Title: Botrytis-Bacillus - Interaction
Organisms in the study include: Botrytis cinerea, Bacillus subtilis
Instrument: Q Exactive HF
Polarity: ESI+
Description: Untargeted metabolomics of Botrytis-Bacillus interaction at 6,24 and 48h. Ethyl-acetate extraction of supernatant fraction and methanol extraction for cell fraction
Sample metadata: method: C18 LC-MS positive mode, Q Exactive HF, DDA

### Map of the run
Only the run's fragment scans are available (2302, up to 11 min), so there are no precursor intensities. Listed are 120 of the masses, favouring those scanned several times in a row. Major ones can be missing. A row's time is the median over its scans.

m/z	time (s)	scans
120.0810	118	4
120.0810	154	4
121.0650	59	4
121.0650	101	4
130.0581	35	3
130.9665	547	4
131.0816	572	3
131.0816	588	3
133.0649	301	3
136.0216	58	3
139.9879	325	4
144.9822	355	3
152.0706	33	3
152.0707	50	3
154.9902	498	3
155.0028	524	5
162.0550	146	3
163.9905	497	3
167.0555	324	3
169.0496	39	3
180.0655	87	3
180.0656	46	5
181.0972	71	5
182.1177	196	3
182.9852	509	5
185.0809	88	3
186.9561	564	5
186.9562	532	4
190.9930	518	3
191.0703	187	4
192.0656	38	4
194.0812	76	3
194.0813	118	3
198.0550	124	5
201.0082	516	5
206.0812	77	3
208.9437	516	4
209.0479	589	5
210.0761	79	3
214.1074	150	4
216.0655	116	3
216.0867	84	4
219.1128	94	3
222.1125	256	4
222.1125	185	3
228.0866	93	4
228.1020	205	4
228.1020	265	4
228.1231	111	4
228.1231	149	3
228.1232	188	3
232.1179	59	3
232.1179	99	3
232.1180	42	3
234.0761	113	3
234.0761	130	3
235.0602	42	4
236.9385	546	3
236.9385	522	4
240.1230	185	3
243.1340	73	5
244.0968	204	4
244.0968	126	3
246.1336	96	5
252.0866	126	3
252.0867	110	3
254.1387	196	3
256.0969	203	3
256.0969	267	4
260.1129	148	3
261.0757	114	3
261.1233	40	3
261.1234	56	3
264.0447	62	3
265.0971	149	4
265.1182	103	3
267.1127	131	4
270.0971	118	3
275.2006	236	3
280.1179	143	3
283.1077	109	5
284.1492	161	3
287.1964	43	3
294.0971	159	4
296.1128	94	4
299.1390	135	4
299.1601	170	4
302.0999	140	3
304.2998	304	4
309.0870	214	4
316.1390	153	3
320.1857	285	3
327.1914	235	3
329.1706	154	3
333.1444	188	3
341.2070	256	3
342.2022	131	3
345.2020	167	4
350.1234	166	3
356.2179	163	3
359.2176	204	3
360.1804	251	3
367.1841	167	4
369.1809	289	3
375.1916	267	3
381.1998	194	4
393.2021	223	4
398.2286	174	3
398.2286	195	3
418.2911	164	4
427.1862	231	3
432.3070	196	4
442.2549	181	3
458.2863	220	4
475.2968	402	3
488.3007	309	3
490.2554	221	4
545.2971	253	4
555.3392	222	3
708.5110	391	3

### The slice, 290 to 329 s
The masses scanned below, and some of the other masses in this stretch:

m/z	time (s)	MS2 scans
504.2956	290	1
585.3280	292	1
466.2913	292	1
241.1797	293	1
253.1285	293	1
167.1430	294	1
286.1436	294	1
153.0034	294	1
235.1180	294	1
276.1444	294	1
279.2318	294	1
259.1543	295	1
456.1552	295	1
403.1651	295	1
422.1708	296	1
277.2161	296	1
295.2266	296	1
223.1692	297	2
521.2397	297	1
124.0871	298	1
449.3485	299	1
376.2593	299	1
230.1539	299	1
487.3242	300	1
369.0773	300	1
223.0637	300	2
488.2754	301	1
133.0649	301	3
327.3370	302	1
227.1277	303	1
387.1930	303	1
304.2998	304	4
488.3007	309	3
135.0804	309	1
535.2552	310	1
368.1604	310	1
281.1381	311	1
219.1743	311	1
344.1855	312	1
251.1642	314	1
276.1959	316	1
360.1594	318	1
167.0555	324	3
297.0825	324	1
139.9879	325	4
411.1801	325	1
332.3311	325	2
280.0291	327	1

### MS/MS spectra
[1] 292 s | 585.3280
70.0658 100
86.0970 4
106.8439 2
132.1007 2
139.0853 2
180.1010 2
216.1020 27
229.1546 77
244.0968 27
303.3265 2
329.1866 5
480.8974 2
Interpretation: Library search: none. Tentative formulas, best first: C31H45N4O7+ 0.12. Low-mass fragments fit 70.0658 C4H8N+.

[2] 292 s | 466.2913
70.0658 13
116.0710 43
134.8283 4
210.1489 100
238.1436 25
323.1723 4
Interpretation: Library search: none. Tentative formulas, best first: C24H40N3O6+ 0.69; C22H45NO7P+ 0.09. If right, neutral C24H39N3O6, [M+H]+. Low-mass fragments fit 116.0710 C5H10NO2+, 70.0658 C4H8N+.

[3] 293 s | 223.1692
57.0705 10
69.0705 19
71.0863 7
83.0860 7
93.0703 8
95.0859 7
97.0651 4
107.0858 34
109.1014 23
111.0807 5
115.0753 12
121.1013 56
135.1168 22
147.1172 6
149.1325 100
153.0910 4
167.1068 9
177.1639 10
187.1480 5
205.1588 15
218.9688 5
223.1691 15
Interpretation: The ion is C14H23O2+.

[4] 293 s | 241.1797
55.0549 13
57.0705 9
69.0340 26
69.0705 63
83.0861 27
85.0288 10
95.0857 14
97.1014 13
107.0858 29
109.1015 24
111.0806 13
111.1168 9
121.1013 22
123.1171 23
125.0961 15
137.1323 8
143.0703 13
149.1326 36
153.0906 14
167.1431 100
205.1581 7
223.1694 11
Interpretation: Peaks explained: 167.1431 C11H19O+, 149.1326 C11H17+, 69.0705 C5H9+. The ion is C14H25O3+.

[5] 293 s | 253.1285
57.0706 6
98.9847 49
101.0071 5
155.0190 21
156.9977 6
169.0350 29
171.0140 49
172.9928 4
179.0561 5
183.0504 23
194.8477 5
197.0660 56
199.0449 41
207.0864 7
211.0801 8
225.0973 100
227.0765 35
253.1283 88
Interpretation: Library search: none. No formula scored well. Mass differences fit C2H4 to 225.0973, C4H8 to 197.0660.

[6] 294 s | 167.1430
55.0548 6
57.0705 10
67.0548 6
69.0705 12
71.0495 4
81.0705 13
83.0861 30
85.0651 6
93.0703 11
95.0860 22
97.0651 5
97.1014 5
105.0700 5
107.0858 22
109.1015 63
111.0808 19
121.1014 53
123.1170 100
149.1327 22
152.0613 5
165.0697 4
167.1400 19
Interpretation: The ion is C11H19O+.

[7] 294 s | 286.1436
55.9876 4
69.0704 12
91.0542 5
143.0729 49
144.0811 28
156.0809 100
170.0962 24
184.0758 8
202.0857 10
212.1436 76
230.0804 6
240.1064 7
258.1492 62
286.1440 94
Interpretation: C17H20NO3+; most likely C17H19NO3 as [M+H]+. No structure assigned.
Ranked candidates for C17H19NO3 [M+H]+:
0.09 2-[formyl(naphthalen-1-yl)amino]-4-methylpentanoic acid, CC(C)CC(C(=O)O)N(C=O)c1cccc2ccccc12
0.05 CC(C)CC(C(=O)O)N(C=O)c1ccc2ccccc2c1 (in silico)
0.86 something else

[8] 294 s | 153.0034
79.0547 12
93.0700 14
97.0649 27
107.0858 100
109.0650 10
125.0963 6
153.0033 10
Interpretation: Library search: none. No formula scored well.

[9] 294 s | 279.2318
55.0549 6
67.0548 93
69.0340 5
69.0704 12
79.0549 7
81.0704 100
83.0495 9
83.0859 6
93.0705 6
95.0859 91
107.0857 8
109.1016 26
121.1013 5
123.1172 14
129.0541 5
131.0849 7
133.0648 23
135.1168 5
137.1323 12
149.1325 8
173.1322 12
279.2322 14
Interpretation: The ion is C18H31O2+. Class: Fatty Acyls.

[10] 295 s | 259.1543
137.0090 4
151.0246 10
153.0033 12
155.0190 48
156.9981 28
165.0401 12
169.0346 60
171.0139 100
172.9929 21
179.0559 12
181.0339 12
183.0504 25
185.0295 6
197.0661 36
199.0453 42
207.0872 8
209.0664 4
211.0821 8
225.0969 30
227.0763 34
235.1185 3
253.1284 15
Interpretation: Best ion formula, uncertain: C13H23O5+. This ion alone may not settle the call. Much of the strong signal is not assigned to this ion.

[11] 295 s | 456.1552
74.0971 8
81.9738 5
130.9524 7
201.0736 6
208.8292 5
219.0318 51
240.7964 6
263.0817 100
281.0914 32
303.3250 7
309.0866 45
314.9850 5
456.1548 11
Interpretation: C26H22N3O5+; most likely C26H21N3O5 as [M+H]+. No structure assigned. A better scan would help confirm this.
Ranked candidates for C26H21N3O5 [M+H]+:
0.18 O=C(NC(Cc1ccccc1)C(=O)O)c1cc2c([nH]c3ccccc32)c(-c2ccc(CO)o2)n1 (in silico)
0.82 something else

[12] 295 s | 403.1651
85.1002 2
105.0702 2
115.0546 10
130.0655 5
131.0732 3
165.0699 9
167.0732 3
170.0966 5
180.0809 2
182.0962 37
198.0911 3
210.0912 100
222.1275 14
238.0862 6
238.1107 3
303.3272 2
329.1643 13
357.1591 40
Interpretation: Fragment formulas: 222.1275 C16H16N+, 210.0912 C14H12NO+, 182.0962 C13H12N+. C24H23N2O4+; most likely C24H22N2O4 as [M+H]+. No structure assigned.

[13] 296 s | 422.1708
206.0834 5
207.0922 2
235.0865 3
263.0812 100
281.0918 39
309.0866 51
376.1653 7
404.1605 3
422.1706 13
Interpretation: Peaks explained: 376.1653 C22H22N3O3+, 281.0918 C16H13N2O3+, 263.0812 C16H11N2O2+. C23H24N3O5+; most likely C23H23N3O5 as [M+H]+. No structure assigned.
Ranked candidates for C23H23N3O5 [M+H]+:
0.11 CC(C)CC(NC(=O)c1cc2c([nH]c3ccccc32)c(-c2ccc(CO)o2)n1)C(=O)O (in silico)
0.08 CCC(C)C(NC(=O)c1cc2c([nH]c3ccccc32)c(-c2ccc(CO)o2)n1)C(=O)O (in silico)
0.81 something else

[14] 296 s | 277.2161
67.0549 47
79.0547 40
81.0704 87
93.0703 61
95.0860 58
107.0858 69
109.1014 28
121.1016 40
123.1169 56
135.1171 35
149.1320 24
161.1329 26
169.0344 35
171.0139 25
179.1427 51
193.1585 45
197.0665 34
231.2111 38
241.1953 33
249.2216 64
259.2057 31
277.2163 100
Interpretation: The ion is C18H29O2+.

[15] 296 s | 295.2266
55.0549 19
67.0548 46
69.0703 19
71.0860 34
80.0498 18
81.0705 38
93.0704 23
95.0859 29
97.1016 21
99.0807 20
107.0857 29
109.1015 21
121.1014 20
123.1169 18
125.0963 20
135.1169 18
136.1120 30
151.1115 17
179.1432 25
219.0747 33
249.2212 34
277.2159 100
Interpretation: Assigned ions: 249.2212 C17H29O+, 107.0857 C8H11+, 95.0859 C7H11+, 81.0705 C6H9+, 71.0860 C5H11+, 67.0548 C5H7+. The ion is C18H31O3+.

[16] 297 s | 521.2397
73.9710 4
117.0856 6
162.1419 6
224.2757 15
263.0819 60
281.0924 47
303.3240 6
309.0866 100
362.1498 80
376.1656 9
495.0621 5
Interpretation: Assigned ions: 376.1656 C22H22N3O3+, 362.1498 C21H20N3O3+, 281.0924 C16H13N2O3+, 263.0819 C16H11N2O2+. C28H33N4O6+; most likely C28H32N4O6 as [M+H]+. No structure assigned. Class: Carboxylic acids and derivatives.

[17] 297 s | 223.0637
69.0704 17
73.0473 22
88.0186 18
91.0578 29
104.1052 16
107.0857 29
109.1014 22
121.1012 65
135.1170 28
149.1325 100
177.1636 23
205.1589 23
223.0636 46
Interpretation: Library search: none. No formula scored well. Low-mass fragments fit 107.0857 C8H11+, 69.0704 C5H9+.

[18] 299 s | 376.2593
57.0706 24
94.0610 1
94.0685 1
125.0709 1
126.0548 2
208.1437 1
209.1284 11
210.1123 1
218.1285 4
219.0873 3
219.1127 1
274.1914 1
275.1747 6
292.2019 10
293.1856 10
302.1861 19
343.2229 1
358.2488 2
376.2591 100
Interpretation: The ion is C21H34N3O3+.

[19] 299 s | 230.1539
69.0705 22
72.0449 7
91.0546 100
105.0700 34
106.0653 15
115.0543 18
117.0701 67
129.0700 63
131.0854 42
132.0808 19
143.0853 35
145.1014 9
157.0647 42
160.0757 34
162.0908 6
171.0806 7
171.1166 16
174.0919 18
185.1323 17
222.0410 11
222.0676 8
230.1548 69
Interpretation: Assigned ions: 117.0701 C9H9+, 91.0546 C7H7+. The ion is C15H20NO+.

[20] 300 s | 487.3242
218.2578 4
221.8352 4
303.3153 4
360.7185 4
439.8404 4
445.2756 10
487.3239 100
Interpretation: Best ion formula, uncertain: C24H48NaO8+. A better scan would help confirm this.

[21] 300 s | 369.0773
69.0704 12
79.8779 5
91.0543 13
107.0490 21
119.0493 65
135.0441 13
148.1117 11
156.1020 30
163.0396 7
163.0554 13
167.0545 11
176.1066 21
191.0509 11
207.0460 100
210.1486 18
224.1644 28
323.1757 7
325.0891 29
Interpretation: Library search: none. No formula scored well. Mass differences fit CO2 to 325.0891. Low-mass fragments fit 156.1020 C8H14NO2+, 107.0490 C7H7O+, 91.0543 C7H7+, 69.0704 C5H9+.

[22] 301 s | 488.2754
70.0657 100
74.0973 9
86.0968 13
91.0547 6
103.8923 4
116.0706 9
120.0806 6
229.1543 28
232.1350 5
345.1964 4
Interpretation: C26H38N3O6+; most likely C26H37N3O6 as [M+H]+. No structure assigned.

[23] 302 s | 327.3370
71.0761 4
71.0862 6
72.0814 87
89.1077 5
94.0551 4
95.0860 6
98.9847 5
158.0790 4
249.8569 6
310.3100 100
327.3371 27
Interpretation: Likely palmitoylputrescine, CCCCCCCCCCCCCCCC(=O)NCCCCN or a close isomer (C20H42N2O, [M+H]+).

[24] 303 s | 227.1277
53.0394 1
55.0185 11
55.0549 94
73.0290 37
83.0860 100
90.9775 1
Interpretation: Assigned product ions: 83.0860 C6H11+, 73.0290 C3H5O2+, 55.0549 C4H7+, 55.0185 C3H3O+. C12H19O4+; most likely C12H18O4 as [M+H]+. No structure assigned.
Ranked candidates for C12H18O4 [M+H]+:
0.49 1,6-Bis(acryloyloxy)hexane, C=CC(=O)OCCCCCCOC(=O)C=C
0.07 (3-methyl-5-prop-2-enoyloxypentyl) prop-2-enoate, C=CC(=O)OCCC(C)CCOC(=O)C=C
0.04 2-prop-2-enoyloxyhexyl prop-2-enoate, C=CC(=O)OCC(CCCC)OC(=O)C=C
0.04 5-prop-2-enoyloxyhexyl prop-2-enoate, C=CC(=O)OCCCCC(C)OC(=O)C=C
0.36 something else

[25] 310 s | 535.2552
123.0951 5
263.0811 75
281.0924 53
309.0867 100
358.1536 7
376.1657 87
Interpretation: Best ion formula, uncertain: C29H35N4O6+.

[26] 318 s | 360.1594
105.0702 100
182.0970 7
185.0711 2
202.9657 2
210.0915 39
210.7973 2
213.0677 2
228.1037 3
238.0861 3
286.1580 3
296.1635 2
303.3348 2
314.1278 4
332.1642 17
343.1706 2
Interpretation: Peaks explained: 210.0915 C14H12NO+, 182.0970 C13H12N+, 105.0702 C8H9+. C23H22NO3+; most likely C23H21NO3 as [M+H]+. No structure assigned.

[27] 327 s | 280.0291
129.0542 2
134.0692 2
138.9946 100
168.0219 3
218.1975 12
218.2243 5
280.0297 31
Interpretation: Best ion formula, uncertain: C14H12Cl2NO+.

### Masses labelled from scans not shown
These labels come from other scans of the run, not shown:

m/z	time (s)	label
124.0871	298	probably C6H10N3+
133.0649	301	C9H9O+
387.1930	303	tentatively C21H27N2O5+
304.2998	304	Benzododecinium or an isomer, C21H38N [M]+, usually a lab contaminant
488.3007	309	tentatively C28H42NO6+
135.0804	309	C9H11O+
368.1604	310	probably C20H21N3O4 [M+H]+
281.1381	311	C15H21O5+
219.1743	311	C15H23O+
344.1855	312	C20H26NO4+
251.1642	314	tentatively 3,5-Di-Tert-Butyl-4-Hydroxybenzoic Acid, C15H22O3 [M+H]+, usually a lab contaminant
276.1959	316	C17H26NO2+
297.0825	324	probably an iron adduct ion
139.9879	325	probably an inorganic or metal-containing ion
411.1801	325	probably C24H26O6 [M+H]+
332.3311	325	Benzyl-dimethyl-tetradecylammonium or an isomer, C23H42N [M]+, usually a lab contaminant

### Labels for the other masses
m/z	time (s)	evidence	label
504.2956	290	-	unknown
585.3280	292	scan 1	unknown
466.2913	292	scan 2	unknown
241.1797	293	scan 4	C14H25O3+
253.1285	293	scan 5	unknown
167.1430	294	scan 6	C11H19O+
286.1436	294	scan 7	probably C17H19NO3 [M+H]+
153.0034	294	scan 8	unknown
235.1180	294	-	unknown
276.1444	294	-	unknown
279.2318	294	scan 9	C18H31O2+
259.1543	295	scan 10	tentatively C13H23O5+ (the spectrum may be mixed)
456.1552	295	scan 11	probably C26H21N3O5 [M+H]+
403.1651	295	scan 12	probably C24H22N2O4 [M+H]+
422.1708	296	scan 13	probably C23H23N3O5 [M+H]+
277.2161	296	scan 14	C18H29O2+
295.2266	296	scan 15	C18H31O3+
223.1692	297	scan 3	C14H23O2+
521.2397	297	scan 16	probably C28H32N4O6 [M+H]+
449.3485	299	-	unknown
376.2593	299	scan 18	C21H34N3O3+
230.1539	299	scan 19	C15H20NO+
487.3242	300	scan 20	tentatively C24H48NaO8+
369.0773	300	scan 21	unknown
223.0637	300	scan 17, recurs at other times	unknown (perhaps background, or a peak's tail)
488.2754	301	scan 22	probably C26H37N3O6 [M+H]+
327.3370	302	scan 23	likely palmitoylputrescine or an isomer, C20H42N2O [M+H]+
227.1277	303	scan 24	probably C12H18O4 [M+H]+
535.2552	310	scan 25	tentatively C29H35N4O6+
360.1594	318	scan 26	probably C23H21NO3 [M+H]+
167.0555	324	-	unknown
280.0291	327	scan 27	tentatively C14H12Cl2NO+